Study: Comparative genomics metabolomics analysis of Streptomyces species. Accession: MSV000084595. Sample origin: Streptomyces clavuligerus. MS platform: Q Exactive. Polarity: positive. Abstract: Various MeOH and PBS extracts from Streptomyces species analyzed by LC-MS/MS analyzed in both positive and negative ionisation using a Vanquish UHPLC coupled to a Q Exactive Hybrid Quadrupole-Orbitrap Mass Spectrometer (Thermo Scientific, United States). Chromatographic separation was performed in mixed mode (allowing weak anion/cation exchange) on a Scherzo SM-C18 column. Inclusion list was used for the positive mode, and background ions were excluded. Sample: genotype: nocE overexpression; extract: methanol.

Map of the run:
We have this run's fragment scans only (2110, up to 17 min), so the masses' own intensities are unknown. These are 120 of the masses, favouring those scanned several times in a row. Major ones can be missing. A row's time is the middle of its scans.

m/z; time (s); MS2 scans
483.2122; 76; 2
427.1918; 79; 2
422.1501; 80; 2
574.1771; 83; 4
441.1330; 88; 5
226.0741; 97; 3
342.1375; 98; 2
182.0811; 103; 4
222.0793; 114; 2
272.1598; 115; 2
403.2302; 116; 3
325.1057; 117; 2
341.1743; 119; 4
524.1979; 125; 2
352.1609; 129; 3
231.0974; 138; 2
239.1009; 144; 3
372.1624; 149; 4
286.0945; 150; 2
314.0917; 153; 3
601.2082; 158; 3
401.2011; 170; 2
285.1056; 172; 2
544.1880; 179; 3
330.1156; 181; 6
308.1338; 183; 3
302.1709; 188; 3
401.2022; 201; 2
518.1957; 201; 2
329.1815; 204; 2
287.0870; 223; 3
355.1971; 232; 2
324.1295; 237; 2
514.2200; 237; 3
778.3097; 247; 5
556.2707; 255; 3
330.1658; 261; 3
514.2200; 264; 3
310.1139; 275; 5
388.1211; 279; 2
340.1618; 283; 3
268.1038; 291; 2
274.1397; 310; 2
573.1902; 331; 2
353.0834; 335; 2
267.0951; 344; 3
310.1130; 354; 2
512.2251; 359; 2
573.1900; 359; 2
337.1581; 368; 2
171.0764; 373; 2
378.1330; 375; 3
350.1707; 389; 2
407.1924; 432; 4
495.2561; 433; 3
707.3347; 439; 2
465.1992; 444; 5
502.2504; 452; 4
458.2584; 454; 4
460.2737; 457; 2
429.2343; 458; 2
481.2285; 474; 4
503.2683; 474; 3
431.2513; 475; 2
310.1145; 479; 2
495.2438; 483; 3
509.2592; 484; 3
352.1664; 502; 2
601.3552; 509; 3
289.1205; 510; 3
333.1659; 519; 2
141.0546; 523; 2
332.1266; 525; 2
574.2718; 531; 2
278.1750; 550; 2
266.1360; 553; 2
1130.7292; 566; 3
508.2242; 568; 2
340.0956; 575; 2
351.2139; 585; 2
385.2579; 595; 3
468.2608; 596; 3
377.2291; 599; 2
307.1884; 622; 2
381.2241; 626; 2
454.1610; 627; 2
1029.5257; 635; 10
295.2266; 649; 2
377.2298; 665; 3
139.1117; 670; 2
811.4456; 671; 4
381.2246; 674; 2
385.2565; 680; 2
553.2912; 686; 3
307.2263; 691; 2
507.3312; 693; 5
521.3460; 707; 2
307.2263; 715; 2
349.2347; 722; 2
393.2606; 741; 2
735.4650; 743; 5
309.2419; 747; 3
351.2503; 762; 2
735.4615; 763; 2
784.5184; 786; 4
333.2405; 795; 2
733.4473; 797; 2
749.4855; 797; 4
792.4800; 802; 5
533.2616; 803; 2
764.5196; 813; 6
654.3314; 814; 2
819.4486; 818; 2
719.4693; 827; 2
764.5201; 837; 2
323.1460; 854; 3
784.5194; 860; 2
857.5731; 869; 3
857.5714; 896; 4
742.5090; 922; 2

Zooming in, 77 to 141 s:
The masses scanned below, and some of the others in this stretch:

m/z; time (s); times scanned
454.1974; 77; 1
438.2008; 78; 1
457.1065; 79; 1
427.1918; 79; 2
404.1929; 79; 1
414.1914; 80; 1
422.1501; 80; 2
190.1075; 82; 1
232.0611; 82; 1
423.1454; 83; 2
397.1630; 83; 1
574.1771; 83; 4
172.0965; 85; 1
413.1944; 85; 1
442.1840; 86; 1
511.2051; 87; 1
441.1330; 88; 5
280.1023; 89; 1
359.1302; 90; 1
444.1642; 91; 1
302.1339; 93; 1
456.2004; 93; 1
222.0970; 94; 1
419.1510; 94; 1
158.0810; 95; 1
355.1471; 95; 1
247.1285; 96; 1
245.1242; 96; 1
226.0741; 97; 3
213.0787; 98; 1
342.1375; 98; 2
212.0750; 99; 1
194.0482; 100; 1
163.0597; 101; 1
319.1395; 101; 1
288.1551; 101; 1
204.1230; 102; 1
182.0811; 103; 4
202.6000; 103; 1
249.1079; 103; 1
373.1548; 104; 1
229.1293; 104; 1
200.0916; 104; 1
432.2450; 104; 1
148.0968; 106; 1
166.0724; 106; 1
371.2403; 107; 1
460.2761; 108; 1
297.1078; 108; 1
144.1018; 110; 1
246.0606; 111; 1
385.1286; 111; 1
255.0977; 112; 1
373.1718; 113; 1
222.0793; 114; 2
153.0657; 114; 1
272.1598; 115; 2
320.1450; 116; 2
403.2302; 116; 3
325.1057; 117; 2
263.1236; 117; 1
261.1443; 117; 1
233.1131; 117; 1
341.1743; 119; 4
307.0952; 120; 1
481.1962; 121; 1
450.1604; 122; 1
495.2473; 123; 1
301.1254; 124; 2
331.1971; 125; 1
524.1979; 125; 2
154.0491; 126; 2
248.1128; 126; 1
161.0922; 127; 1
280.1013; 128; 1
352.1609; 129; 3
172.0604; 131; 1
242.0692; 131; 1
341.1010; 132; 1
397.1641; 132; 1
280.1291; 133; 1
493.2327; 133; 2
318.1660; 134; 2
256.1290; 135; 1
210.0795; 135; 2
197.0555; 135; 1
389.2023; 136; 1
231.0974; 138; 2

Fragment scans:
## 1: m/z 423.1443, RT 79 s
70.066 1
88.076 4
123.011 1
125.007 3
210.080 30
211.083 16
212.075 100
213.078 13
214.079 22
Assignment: The ion at 212.075 would be the monomer if this is a proton-bound dimer. Formula: undetermined. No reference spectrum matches.

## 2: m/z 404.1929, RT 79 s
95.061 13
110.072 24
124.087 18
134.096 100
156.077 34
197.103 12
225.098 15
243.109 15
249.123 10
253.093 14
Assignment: [M+H]+ of C19H25N5O5; a weak lead is CNC(Cc1ccccc1)C(=O)NC(CNC(Cc1c[nH]cn1)C(=O)O)C(=O)O or something close to it. Class: Carboxylic acids and derivatives.
Annotated peaks: 253.093 C10H13N4O4+; 249.123 C13H17N2O3+; 243.109 C9H15N4O4+; 225.098 C9H13N4O3+; 197.103 C8H13N4O2+; 156.077 C6H10N3O2+; 134.096 C9H12N+; 124.087 C6H10N3+; 110.072 C5H8N3+; 95.061 C5H7N2+

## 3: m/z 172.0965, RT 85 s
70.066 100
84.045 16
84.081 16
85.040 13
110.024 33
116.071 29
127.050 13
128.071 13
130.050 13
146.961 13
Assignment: Likely formula C8H13NO3 ([M+H]+, ion C8H14NO3+).
Annotated peaks: 130.050 C5H8NO3+ loss of C3H6; 128.071 C6H10NO2+ loss of C2H4O; 116.071 C5H10NO2+ loss of C3H4O; 110.024 C5H4NO2+; 84.081 C5H10N+ loss of C3H4O3; 84.045 C4H6NO+ loss of C4H8O2; 70.066 C4H8N+

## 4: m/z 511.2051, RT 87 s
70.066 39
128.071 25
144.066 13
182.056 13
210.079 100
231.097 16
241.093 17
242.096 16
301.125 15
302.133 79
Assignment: Small ions: 144.066 C6H10NO3+, 128.071 C6H10NO2+, 70.066 C4H8N+. Formula: undetermined. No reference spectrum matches.

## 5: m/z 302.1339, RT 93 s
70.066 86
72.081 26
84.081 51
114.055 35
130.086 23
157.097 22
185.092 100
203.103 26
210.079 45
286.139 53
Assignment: Likely formula C12H19N3O6 ([M+H]+, ion C12H20N3O6+).
Annotated peaks: 203.103 C8H15N2O4+ loss of C4H5NO2; 185.092 C8H13N2O3+; 157.097 C7H13N2O2+; 130.086 C6H12NO2+; 114.055 C5H8NO2+; 84.081 C5H10N+; 72.081 C4H10N+; 70.066 C4H8N+

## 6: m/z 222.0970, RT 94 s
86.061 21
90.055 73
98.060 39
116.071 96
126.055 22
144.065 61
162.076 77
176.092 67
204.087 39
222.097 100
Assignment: Likely formula C8H15NO6 ([M+H]+, ion C8H16NO6+). Class: Carboxylic acids and derivatives.
Annotated peaks: 222.097 precursor; 204.087 C8H14NO5+ loss of H2O; 176.092 C7H14NO4+ loss of CH2O2; 162.076 C6H12NO4+ loss of C2H4O2; 144.065 C6H10NO3+ loss of C2H6O3; 126.055 C6H8NO2+; 116.071 C5H10NO2+; 98.060 C5H8NO+; 90.055 C3H8NO2+; 86.061 C4H8NO+

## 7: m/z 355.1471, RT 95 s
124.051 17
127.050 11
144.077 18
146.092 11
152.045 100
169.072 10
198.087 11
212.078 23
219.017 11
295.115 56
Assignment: Small ions: 169.072 C6H9N4O2+, 152.045 C6H6N3O2+, 144.077 C5H10N3O2+, 127.050 C5H7N2O2+, 124.051 C5H6N3O+. Formula: undetermined. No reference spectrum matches.

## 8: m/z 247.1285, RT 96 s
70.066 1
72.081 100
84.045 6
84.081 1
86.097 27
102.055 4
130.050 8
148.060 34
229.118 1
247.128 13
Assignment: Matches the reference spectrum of Val-Glu. Formula C10H18N2O5, ion [M+H]+, structure C(CC(NC(=O)C(N)C(C)C)C(=O)O)C(=O)O. Belongs to Organic acids and derivatives > Carboxylic acids and derivatives.
Annotated peaks: 247.128 precursor; 148.060 C5H10NO4+ from *NC(CCC(=O)O)C(=O)O; 130.050 C5H8NO3+; 102.055 C4H8NO2+; 84.045 C4H6NO+; 72.081 C4H10N+ valine immonium

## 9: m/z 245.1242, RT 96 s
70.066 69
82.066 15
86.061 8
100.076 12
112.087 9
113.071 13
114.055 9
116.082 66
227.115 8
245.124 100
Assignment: Ion formula C9H17N4O4+; adduct and structure open.
Annotated peaks: 245.124 precursor; 227.115 C9H15N4O3+ loss of H2O; 116.082 C4H10N3O+; 114.055 C5H8NO2+; 113.071 C5H9N2O+; 112.087 C5H10N3+; 100.076 C5H10NO+; 86.061 C4H8NO+; 82.066 C5H8N+; 70.066 C4H8N+
Possible structures for C9H16N4O4 [M+H]+ (probability): N=C(N)NCCC(O)C(C(=O)O)N1CCC1=O: 11%; something else: 89%

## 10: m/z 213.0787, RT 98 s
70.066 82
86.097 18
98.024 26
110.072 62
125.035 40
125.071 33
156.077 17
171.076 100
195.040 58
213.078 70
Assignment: Small ions: 125.071 C6H9N2O+, 86.097 C5H12N+, 70.066 C4H8N+. Formula: undetermined. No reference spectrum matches.

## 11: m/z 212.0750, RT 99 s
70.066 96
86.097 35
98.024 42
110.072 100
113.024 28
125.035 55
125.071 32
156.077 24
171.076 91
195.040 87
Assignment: Small ions: 98.024 C4H4NO2+, 86.097 C5H12N+, 70.066 C4H8N+. Formula: undetermined. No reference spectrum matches.

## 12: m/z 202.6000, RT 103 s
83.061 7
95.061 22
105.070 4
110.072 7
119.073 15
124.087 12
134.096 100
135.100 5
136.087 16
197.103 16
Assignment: Formula: undetermined. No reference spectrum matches.

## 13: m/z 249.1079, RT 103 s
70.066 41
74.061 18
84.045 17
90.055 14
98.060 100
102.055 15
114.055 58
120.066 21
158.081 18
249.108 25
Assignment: Likely formula C9H16N2O6 ([M+H]+, ion C9H17N2O6+). Class: Carboxylic acids and derivatives.
Annotated peaks: 249.108 precursor; 158.081 C7H12NO3+ loss of C2H5NO3; 120.066 C4H10NO3+; 114.055 C5H8NO2+; 102.055 C4H8NO2+; 98.060 C5H8NO+; 90.055 C3H8NO2+; 84.045 C4H6NO+; 74.061 C3H8NO+; 70.066 C4H8N+

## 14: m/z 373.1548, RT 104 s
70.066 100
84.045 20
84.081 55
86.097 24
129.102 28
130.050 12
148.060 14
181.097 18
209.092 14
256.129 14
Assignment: Small ions: 130.050 C5H8NO3+, 129.102 C6H13N2O+, 86.097 C5H12N+, 84.081 C5H10N+, 84.045 C4H6NO+, 70.066 C4H8N+. Ranked ion formulas (unconfirmed): C23H21N2O3+, score 0.24. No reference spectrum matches.

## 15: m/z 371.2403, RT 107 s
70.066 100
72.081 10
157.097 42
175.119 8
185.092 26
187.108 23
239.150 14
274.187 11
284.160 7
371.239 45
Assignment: Likely formula C16H30N6O4 ([M+H]+, ion C16H31N6O4+).
Annotated peaks: 371.239 precursor; 284.160 C13H22N3O4+ loss of C3H9N3; 274.187 C11H24N5O3+ loss of C5H7NO; 239.150 C11H19N4O2+; 187.108 C8H15N2O3+; 185.092 C8H13N2O3+; 175.119 C6H15N4O2+; 157.097 C7H13N2O2+; 72.081 C4H10N+; 70.066 C4H8N+

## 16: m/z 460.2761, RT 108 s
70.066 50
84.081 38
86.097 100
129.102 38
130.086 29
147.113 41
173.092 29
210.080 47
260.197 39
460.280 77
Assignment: Likely formula C20H37N5O7 ([M+H]+, ion C20H38N5O7+).
Annotated peaks: 460.280 precursor; 260.197 C12H26N3O3+; 210.080 C13H10N2O+•; 173.092 C7H13N2O3+; 147.113 C6H15N2O2+; 130.086 C6H12NO2+; 129.102 C6H13N2O+; 86.097 C5H12N+; 84.081 C5H10N+; 70.066 C4H8N+

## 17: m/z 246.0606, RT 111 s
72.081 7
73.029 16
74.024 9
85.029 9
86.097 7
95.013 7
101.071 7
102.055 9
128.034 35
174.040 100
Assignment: Ion formula C9H12NO7+; adduct and structure open.
Annotated peaks: 174.040 C6H8NO5+ loss of C3H4O2; 128.034 C5H6NO3+; 102.055 C4H8NO2+; 95.013 C5H3O2+; 85.029 C4H5O2+; 74.024 C2H4NO2+; 73.029 C3H5O2+

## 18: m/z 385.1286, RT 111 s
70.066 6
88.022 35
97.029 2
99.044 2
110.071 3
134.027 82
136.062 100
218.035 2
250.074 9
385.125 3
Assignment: C14H20N6O5S, seen as [M+H]+. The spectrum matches S-adenosylhomocysteine, Nc1ncnc2c1ncn2C1OC(CSCCC(N)C(=O)O)C(O)C1O (MSI level 2). Compound class: 5-deoxyribonucleosides.
Annotated peaks: 385.125 precursor; 250.074 C9H16NO5S+ from *C1OC(CSCCC(N)C(=O)O)C(O)C1O; 136.062 C5H6N5+ protonated adenine; 134.027 C4H8NO2S+ from *SCCC(N)C(=O)O; 99.044 C5H7O2+; 97.029 C5H5O2+; 88.022 C3H6NS+

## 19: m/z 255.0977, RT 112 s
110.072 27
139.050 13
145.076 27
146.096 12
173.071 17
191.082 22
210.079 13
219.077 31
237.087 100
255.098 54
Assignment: Ion formula C11H15N2O5+; adduct and structure open.
Annotated peaks: 255.098 precursor; 237.087 C11H13N2O4+ loss of H2O; 219.077 C11H11N2O3+ loss of 2 H2O; 191.082 C10H11N2O2+ loss of CH2O2 + H2O; 173.071 C10H9N2O+; 146.096 C10H12N+; 145.076 C9H9N2+; 139.050 C6H7N2O2+

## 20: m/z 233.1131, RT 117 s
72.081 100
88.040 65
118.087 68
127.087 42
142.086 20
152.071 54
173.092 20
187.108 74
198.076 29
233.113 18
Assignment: Level 3: related to the [M+H]+ ion of aspartylleucine, CC(C)CC(NC(=O)C(N)CC(=O)O)C(=O)O, with -CH2 (-14.0157 Da). That gives C9H16N2O5 ([M+H]+). Reads as one CH2 fewer (demethylated form or lower homolog). The link is tentative.
Annotated peaks: 233.113 precursor; 198.076 C9H12NO4+ loss of H2O + NH3; 187.108 C8H15N2O3+ loss of CH2O2; 173.092 C7H13N2O3+ loss of C2H4O2; 152.071 C8H10NO2+; 142.086 C7H12NO2+ loss of C2H5NO3; 127.087 C6H11N2O+; 118.087 C5H12NO2+; 88.040 C3H6NO2+; 72.081 C4H10N+

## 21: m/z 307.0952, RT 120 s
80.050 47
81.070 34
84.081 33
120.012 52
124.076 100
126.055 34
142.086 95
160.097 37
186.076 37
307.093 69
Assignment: Small ions: 160.097 C7H14NO3+, 142.086 C7H12NO2+, 126.055 C6H8NO2+, 124.076 C7H10NO+, 84.081 C5H10N+, 81.070 C6H9+, 80.050 C5H6N+. Ranked ion formulas (unconfirmed): C11H19N2O6S+, score 0.33. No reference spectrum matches.

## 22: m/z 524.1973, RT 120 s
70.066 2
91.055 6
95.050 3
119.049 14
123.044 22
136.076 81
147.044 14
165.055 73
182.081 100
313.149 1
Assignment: Level 4: C21H34NO14+.
Annotated peaks: 182.081 C9H12NO3+; 165.055 C9H9O3+; 147.044 C9H7O2+; 123.044 C7H7O2+; 119.049 C8H7O+; 91.055 C7H7+

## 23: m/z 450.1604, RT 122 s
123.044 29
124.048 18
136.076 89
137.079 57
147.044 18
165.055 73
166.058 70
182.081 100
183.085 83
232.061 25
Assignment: Small ions: 136.076 C8H10NO+, 123.044 C7H7O2+. Formula: undetermined. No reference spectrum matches.

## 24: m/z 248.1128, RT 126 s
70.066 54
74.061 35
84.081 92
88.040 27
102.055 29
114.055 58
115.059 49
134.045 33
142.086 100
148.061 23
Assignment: Likely formula C10H17NO6 ([M+H]+, ion C10H18NO6+). Class: Carboxylic acids and derivatives.
Annotated peaks: 148.061 C5H10NO4+; 142.086 C7H12NO2+; 134.045 C4H8NO4+; 114.055 C5H8NO2+; 102.055 C4H8NO2+; 88.040 C3H6NO2+; 84.081 C5H10N+; 74.061 C3H8NO+; 70.066 C4H8N+

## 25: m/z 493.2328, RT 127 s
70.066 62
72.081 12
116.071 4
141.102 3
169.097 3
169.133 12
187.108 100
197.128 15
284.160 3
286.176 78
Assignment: Small ions: 169.133 C9H17N2O+, 72.081 C4H10N+, 70.066 C4H8N+. Formula: undetermined. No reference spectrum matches.

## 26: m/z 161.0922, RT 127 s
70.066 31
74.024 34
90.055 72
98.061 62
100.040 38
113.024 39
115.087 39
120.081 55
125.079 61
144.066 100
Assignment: Neutral losses: NH3 to 144.066, CH2O2 to 115.087. Ranked ion formulas (unconfirmed): C6H13N2O3+, score 0.95. The first would be C6H12N2O3 as [M+H]+. Assuming C6H13N2O3+: assigned ions: 144.066 C6H10NO3+, 115.087 C5H11N2O+, 100.040 C4H6NO2+, 98.061 C5H8NO+, 90.055 C3H8NO2+, 74.024 C2H4NO2+, 70.066 C4H8N+. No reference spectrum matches.

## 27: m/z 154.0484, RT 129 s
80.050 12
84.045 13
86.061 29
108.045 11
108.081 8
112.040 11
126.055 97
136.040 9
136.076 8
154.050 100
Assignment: Small ions: 126.055 C6H8NO2+, 112.040 C5H6NO2+, 108.045 C6H6NO+, 86.061 C4H8NO+, 84.045 C4H6NO+. Formula: undetermined. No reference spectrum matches.

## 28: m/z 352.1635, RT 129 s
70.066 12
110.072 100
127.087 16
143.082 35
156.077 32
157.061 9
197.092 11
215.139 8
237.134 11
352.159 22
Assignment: Small ions: 157.061 C6H9N2O3+, 156.077 C6H10N3O2+, 143.082 C6H11N2O2+, 127.087 C6H11N2O+, 110.072 C5H8N3+. Formula: undetermined. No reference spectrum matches.

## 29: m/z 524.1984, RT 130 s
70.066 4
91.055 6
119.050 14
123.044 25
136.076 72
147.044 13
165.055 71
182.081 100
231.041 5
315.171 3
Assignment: Small ions: 136.076 C8H10NO+, 123.044 C7H7O2+, 91.055 C7H7+. Formula: undetermined. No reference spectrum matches.

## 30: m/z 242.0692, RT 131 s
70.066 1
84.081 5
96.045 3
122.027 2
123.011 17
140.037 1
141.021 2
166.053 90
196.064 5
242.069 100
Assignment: Likely formula C7H15NO6S ([M+H]+, ion C7H16NO6S+). Class: Organic sulfonic acids and derivatives.
Annotated peaks: 242.069 precursor; 196.064 C6H14NO4S+ loss of CH2O2; 166.053 C5H12NO3S+ loss of C2H4O3; 123.011 C3H7O3S+; 84.081 C5H10N+

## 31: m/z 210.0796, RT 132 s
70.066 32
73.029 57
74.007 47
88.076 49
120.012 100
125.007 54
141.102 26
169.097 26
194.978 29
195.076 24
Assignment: Ion formula probably C7H16NO4S+.
Annotated peaks: 120.012 C3H6NO2S+ loss of C4H10O2; 88.076 C4H10NO+; 74.007 C2H4NS+; 73.029 C3H5O2+; 70.066 C4H8N+

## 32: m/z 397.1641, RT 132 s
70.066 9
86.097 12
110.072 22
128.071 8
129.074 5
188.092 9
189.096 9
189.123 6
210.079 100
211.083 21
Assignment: Small ions: 128.071 C6H10NO2+, 110.072 C5H8N3+, 86.097 C5H12N+, 70.066 C4H8N+. Formula: undetermined. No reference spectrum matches.

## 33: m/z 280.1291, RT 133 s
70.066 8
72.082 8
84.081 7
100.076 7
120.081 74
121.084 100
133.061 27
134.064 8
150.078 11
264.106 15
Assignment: [M+H]+ of C13H17N3O4; a weak lead is Phe-Asn, NC(=O)CC(NC(=O)C(N)Cc1ccccc1)C(=O)O or something close to it. Class: Carboxylic acids and derivatives.
Annotated peaks: 133.061 C4H9N2O3+; 120.081 C8H10N+; 100.076 C5H10NO+; 84.081 C5H10N+; 72.082 C4H10N+; 70.066 C4H8N+
Possible structures for C13H17N3O4 [M+H]+ (probability): Phe-Asn, NC(=O)CC(NC(=O)C(N)Cc1ccccc1)C(=O)O: 41%; something else: 59%

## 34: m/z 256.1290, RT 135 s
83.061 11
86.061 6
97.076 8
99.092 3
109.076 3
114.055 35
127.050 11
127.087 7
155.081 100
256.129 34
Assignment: Ion formula C11H18N3O4+; adduct and structure open. Class: Carboxylic acids and derivatives.
Annotated peaks: 256.129 precursor; 155.081 C7H11N2O2+; 127.087 C6H11N2O+; 127.050 C5H7N2O2+; 114.055 C5H8NO2+; 97.076 C5H9N2+; 86.061 C4H8NO+; 83.061 C4H7N2+

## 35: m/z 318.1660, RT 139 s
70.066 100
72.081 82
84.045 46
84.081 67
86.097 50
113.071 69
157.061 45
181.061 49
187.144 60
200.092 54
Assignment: Ion formula probably C13H24N3O6+.
Annotated peaks: 200.092 C9H14NO4+; 187.144 C9H19N2O2+; 157.061 C6H9N2O3+; 113.071 C5H9N2O+; 86.097 C5H12N+; 84.081 C5H10N+; 84.045 C4H6NO+; 72.081 C4H10N+; 70.066 C4H8N+

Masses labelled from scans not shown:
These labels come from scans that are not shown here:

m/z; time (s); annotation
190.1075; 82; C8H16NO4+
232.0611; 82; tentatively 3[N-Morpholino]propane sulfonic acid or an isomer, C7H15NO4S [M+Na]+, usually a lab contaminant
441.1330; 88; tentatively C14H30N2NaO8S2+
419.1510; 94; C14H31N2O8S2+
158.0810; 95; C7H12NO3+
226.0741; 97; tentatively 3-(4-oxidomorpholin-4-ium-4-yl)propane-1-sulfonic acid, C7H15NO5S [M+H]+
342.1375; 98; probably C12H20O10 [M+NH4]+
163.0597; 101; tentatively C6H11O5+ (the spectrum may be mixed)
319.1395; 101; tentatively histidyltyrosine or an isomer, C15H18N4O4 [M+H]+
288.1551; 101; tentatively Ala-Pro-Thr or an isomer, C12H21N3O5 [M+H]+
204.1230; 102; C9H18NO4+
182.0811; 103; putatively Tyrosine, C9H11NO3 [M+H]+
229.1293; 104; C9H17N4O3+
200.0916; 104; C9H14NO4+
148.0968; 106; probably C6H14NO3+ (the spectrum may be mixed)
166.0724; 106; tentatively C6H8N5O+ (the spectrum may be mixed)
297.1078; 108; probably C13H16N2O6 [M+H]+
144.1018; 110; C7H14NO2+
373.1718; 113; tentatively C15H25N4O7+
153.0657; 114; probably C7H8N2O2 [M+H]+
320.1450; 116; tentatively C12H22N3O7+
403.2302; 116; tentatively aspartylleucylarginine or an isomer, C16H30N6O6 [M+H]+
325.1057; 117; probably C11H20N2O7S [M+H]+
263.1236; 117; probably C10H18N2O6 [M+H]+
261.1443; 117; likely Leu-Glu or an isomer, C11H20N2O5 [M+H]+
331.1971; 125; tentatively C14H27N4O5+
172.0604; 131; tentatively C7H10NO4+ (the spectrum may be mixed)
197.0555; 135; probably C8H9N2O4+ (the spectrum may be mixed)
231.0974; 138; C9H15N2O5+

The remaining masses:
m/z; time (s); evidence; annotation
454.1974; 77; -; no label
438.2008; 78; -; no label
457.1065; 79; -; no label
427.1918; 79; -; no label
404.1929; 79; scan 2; tentatively CNC(Cc1ccccc1)C(=O)NC(CNC(Cc1c[nH]cn1)C(=O)O)C(=O)O or an isomer, C19H25N5O5 [M+H]+
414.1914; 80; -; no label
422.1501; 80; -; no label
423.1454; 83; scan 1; no label
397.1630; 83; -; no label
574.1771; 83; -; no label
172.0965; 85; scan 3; probably C8H13NO3 [M+H]+
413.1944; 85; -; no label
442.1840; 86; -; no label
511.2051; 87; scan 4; no label
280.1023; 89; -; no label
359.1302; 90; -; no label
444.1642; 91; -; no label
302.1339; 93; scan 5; probably C12H19N3O6 [M+H]+
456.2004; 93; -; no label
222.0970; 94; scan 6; probably C8H15NO6 [M+H]+
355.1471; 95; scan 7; no label
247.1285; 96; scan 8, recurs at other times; putatively Val-Glu, C10H18N2O5 [M+H]+ (perhaps background, or a peak's tail)
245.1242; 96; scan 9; C9H17N4O4+
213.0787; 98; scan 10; no label
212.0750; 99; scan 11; no label
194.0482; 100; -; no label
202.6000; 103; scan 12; no label
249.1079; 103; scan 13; probably C9H16N2O6 [M+H]+
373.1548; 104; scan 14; no label
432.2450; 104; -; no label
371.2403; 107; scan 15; probably C16H30N6O4 [M+H]+
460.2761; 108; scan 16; probably C20H37N5O7 [M+H]+
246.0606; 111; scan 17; C9H12NO7+
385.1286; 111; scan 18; putatively S-adenosylhomocysteine, C14H20N6O5S [M+H]+
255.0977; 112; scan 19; C11H15N2O5+
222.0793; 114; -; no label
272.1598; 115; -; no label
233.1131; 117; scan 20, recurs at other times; probably C9H16N2O5 [M+H]+ (perhaps background, or a peak's tail)
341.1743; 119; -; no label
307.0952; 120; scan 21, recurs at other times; no label (perhaps background, or a peak's tail)
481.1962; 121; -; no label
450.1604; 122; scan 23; no label
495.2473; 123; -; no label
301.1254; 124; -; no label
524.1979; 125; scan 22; C21H34NO14+
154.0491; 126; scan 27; no label
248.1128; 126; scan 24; probably C10H17NO6 [M+H]+
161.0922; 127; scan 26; no label
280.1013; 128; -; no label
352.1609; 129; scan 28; no label
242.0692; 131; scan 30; probably C7H15NO6S [M+H]+
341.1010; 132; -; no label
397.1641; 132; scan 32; no label
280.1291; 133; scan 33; tentatively Phe-Asn or an isomer, C13H17N3O4 [M+H]+
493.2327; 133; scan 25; no label
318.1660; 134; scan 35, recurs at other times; tentatively C13H24N3O6+ (perhaps background, or a peak's tail)
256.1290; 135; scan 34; C11H18N3O4+
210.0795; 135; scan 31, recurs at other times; tentatively C7H16NO4S+ (perhaps background, or a peak's tail)
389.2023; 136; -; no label